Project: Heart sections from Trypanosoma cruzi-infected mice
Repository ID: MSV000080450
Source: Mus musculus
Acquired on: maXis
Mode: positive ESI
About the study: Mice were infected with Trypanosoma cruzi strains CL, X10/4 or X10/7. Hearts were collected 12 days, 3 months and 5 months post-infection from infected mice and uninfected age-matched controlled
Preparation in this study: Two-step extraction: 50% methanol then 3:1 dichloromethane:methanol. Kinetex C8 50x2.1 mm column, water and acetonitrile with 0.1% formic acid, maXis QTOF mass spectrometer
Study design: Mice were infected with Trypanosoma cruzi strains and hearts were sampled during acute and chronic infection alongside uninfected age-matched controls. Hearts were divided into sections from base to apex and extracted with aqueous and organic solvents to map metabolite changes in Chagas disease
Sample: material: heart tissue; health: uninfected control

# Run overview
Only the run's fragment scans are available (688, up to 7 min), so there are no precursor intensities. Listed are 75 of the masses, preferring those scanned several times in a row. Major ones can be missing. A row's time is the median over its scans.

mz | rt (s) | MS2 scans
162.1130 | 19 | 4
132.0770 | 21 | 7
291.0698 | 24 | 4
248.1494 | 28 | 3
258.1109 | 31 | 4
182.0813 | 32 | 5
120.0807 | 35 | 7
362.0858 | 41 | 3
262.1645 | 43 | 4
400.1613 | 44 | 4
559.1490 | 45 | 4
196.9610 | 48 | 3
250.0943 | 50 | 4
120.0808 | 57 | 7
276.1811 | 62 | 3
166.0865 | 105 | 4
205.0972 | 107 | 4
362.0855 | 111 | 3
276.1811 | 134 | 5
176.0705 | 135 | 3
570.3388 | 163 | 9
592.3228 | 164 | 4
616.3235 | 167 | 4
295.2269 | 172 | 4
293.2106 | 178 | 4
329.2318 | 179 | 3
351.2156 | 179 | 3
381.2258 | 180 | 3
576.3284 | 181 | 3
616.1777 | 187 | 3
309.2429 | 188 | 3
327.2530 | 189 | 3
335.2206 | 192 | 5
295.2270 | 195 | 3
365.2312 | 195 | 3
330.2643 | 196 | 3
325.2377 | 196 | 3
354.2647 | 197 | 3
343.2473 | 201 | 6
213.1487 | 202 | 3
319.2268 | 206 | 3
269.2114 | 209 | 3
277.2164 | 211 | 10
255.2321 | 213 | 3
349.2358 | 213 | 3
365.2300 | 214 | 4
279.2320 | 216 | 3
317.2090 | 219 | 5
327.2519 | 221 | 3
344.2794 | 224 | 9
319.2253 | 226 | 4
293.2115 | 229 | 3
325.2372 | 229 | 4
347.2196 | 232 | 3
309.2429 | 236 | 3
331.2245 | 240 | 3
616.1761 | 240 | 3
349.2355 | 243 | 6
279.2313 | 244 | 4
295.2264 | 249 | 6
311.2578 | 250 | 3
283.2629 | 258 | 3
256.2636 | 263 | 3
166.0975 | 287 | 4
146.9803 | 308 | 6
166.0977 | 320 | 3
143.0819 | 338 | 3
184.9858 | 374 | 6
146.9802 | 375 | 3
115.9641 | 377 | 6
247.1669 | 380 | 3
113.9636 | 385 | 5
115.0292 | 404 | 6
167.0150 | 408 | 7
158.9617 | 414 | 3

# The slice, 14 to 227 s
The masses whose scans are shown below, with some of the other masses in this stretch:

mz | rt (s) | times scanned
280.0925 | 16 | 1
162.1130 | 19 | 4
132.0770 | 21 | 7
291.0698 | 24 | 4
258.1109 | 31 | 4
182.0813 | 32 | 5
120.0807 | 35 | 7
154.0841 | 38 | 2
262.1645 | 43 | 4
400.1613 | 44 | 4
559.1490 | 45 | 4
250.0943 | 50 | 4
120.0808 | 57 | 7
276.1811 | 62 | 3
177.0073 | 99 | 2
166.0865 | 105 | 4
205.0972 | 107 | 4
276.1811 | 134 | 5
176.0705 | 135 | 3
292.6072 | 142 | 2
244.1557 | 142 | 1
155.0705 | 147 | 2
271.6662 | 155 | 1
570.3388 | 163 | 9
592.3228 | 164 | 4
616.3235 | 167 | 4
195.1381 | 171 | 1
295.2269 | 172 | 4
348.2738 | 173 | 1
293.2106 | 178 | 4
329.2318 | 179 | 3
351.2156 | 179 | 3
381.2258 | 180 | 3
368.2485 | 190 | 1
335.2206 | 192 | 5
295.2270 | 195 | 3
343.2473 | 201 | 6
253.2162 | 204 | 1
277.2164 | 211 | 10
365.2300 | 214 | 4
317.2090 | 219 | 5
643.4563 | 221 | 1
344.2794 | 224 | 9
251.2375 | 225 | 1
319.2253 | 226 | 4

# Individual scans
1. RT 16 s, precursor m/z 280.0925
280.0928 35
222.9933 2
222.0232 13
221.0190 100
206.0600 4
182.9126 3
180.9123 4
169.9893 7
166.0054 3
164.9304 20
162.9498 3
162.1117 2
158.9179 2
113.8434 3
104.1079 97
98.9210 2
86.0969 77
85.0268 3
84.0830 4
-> C8H20NO6P, seen as [M+Na]+; assigned to Glycero-3-phosphocholine, C[N+](C)(C)CCOP(=O)([O-])OCC(O)CO. Estimated probability 0.95.
Peaks:
  86.0969: C5H12N+
  104.1079: C5H14NO+ choline
  221.0190: C5H11NaO6P+ from *CCOP(=O)([O-])OCC(O)CO
  280.0928: C8H20NNaO6P+ precursor
Candidates for C8H20NO6P [M+Na]+, with the chance of each:
  Glycero-3-phosphocholine, C[N+](C)(C)CCOP(=O)([O-])OCC(O)CO 0.95
  none of these 0.05

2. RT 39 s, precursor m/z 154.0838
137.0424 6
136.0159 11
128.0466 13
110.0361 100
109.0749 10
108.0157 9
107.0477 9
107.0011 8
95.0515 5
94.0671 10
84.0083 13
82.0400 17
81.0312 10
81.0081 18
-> Tentative composition C6H13NNaO2+. Another ion of the same compound would help confirm this. Some main peaks are unassigned, so the spectrum may be mixed.

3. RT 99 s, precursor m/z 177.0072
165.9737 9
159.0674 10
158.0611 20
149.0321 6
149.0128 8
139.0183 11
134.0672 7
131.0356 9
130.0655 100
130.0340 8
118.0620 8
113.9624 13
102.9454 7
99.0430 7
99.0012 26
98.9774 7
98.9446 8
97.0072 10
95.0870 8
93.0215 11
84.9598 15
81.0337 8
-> No annotation.

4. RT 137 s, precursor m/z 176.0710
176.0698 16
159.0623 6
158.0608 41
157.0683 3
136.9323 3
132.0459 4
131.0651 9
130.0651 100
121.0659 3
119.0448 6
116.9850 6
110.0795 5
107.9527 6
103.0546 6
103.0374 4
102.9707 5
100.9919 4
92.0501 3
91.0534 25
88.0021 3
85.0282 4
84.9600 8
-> Likely formula C10H9NO2 ([M+H]+, ion C10H10NO2+). Estimated probability 0.93.
Peaks:
  85.0282: C4H5O2+ loss of C6H5N
  91.0534: C7H7+ loss of C3H3NO2
  103.0546: C8H7+ loss of C2H3NO2
  130.0651: C9H8N+ loss of CH2O2
  158.0608: C10H8NO+ loss of H2O
  176.0698: C10H10NO2+ precursor

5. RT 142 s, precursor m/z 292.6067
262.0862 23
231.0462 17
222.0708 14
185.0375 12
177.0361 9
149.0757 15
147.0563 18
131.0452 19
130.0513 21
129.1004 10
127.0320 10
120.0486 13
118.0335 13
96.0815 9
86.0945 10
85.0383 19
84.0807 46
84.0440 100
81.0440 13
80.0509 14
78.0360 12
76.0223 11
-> Low-mass fragments fit 85.0383 C3H5N2O+, 84.0807 C5H10N+, 80.0509 C5H6N+.

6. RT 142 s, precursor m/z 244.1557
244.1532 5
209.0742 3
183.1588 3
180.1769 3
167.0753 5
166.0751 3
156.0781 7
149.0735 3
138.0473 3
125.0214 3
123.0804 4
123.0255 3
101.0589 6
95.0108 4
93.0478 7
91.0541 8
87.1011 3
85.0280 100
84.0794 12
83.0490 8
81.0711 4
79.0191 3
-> Composition C12H22NO4+; not identified further. Estimated probability 0.98.
Peaks:
  83.0490: C5H7O+
  84.0794: C5H10N+
  85.0280: C4H5O2+
  91.0541: C7H7+
  101.0589: C5H9O2+
  123.0804: C8H11O+
  244.1532: C12H22NO4+ precursor

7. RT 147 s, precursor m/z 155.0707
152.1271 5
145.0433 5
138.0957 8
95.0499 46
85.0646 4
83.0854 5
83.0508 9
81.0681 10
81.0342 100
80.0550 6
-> Composition C8H11O3+; not identified further. Estimated probability 0.99.
Peaks:
  81.0342: C5H5O+ loss of C3H6O2
  83.0854: C6H11+ loss of C2O3
  95.0499: C6H7O+ loss of C2H4O2
Candidates for C8H10O3 [M+H]+, with the chance of each:
  methyl 3-(furan-2-yl)propanoate, COC(=O)CCc1ccco1 0.16
  methyl 3-(furan-3-yl)propanoate, COC(=O)CCc1ccoc1 0.04
  none of these 0.80

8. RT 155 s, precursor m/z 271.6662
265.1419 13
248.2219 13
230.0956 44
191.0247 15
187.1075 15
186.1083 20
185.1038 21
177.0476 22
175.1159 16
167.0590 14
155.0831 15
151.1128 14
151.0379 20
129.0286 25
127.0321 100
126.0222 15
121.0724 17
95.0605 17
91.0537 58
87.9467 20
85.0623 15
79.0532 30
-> No annotation.

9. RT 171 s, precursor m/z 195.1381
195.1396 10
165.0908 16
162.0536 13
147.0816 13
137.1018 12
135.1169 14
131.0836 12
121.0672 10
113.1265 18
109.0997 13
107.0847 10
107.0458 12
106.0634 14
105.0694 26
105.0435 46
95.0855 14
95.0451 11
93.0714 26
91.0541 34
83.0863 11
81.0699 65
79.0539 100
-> Likely formula C12H18O2 ([M+H]+, ion C12H19O2+). Estimated probability 0.77.
Peaks:
  79.0539: C6H7+
  81.0699: C6H9+
  83.0863: C6H11+
  91.0541: C7H7+
  93.0714: C7H9+
  95.0855: C7H11+
  105.0694: C8H9+ loss of C4H10O2
  107.0847: C8H11+ loss of C4H8O2
  109.0997: C8H13+ loss of C4H6O2
  135.1169: C10H15+ loss of C2H4O2
  147.0816: C10H11O+
  165.0908: C10H13O2+ loss of C2H6
  195.1396: C12H19O2+ precursor
Candidates for C12H18O2 [M+H]+, with the chance of each:
  Sedanolide, CCCCC1OC(=O)C2=CCCCC21 0.28
  C=C(C)C1CC=C(C)C(OC(C)=O)C1 0.13
  p-Mentha-1(7),5-dien-2-ol acetate, C=C1C=CC(C(C)C)CC1OC(C)=O 0.05
  none of these 0.54

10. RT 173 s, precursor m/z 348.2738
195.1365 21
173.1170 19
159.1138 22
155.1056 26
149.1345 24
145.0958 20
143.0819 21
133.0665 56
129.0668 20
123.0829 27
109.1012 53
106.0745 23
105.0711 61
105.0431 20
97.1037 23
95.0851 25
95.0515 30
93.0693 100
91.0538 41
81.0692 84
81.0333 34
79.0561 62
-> Tentative composition C18H38NO5+. A better scan would help confirm this.

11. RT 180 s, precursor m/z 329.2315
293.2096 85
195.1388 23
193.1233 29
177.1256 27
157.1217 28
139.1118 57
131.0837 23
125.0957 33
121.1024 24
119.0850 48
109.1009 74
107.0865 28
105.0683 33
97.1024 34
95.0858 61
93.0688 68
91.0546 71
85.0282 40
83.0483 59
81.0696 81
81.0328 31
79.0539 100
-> Composition C18H33O5+; not identified further. Estimated probability 1.00.
Peaks:
  79.0539: C6H7+
  81.0328: C5H5O+
  81.0696: C6H9+
  83.0483: C5H7O+
  85.0282: C4H5O2+
  91.0546: C7H7+
  93.0688: C7H9+
  95.0858: C7H11+
  97.1024: C7H13+
  105.0683: C8H9+
  107.0865: C8H11+
  109.1009: C8H13+
  119.0850: C9H11+
  121.1024: C9H13+
  125.0957: C8H13O+
  139.1118: C9H15O+
  157.1217: C9H17O2+
  177.1256: C12H17O+
  195.1388: C12H19O2+
  293.2096: C18H29O3+ loss of 2 H2O

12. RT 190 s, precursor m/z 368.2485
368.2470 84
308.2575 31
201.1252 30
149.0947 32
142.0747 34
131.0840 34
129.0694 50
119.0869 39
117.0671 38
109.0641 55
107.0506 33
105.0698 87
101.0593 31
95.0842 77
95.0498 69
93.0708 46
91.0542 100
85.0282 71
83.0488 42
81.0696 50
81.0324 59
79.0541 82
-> Tentative composition C21H35O5+. What was isolated is the M+1 isotope of that ion. Estimated probability 0.72.

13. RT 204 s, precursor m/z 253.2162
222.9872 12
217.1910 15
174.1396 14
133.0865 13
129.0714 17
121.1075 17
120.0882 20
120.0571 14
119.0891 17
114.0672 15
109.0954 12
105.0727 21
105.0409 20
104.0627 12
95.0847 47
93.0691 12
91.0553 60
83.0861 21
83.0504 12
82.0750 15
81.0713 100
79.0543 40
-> Likely formula C16H28O2 ([M+H]+, ion C16H29O2+). Estimated probability 0.71.
Peaks:
  79.0543: C6H7+
  81.0713: C6H9+
  83.0504: C5H7O+
  83.0861: C6H11+
  91.0553: C7H7+
  93.0691: C7H9+
  95.0847: C7H11+

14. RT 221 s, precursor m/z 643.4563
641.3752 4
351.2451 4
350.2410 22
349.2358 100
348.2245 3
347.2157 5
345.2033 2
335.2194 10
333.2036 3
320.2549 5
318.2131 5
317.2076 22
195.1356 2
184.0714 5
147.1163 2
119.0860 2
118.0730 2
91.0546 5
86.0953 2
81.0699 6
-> Low-mass fragments fit 91.0546 C7H7+, 81.0699 C6H9+.

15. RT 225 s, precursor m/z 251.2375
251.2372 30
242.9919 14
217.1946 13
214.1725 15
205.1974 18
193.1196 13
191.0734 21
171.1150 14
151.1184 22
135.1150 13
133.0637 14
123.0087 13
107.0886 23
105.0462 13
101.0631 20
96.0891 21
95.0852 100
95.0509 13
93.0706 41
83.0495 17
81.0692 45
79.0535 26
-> Tentative composition C17H31O+.

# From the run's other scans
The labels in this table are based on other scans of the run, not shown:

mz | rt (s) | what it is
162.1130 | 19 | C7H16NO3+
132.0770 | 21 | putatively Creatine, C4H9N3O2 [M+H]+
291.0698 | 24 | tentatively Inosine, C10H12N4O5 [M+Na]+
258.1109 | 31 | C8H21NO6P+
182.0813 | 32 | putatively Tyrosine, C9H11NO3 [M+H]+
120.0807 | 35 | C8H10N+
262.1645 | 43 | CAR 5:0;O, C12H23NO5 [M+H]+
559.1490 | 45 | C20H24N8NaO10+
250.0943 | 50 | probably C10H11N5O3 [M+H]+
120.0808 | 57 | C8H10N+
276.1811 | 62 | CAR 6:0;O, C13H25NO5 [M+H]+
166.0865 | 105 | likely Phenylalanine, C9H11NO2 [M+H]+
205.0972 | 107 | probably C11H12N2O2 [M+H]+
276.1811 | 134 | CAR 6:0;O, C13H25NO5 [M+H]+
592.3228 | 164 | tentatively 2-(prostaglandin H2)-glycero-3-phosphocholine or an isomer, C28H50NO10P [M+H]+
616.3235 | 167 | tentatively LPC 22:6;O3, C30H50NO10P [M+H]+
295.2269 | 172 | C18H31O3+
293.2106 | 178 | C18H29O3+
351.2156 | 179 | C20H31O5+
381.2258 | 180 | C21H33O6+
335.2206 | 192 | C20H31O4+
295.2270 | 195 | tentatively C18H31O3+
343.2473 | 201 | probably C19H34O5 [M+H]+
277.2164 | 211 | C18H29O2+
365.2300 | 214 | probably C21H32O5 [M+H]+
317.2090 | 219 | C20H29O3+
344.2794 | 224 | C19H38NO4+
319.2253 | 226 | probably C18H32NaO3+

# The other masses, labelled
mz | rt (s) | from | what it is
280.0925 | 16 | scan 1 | Glycero-3-phosphocholine, C8H20NO6P [M+Na]+
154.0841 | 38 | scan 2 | tentatively C6H13NNaO2+ (the spectrum may be mixed)
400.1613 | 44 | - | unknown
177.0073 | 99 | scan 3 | unknown
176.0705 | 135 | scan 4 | probably C10H9NO2 [M+H]+
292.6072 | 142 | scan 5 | unknown
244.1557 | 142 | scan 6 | C12H22NO4+
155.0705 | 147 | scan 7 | C8H11O3+
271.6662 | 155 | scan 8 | unknown
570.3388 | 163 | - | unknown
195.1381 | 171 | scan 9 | probably C12H18O2 [M+H]+
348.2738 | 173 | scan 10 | tentatively C18H38NO5+
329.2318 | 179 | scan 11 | C18H33O5+
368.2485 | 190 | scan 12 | perhaps an isotope peak of C21H35O5+
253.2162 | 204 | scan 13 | probably C16H28O2 [M+H]+
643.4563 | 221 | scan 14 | unknown
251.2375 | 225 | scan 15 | tentatively C17H31O+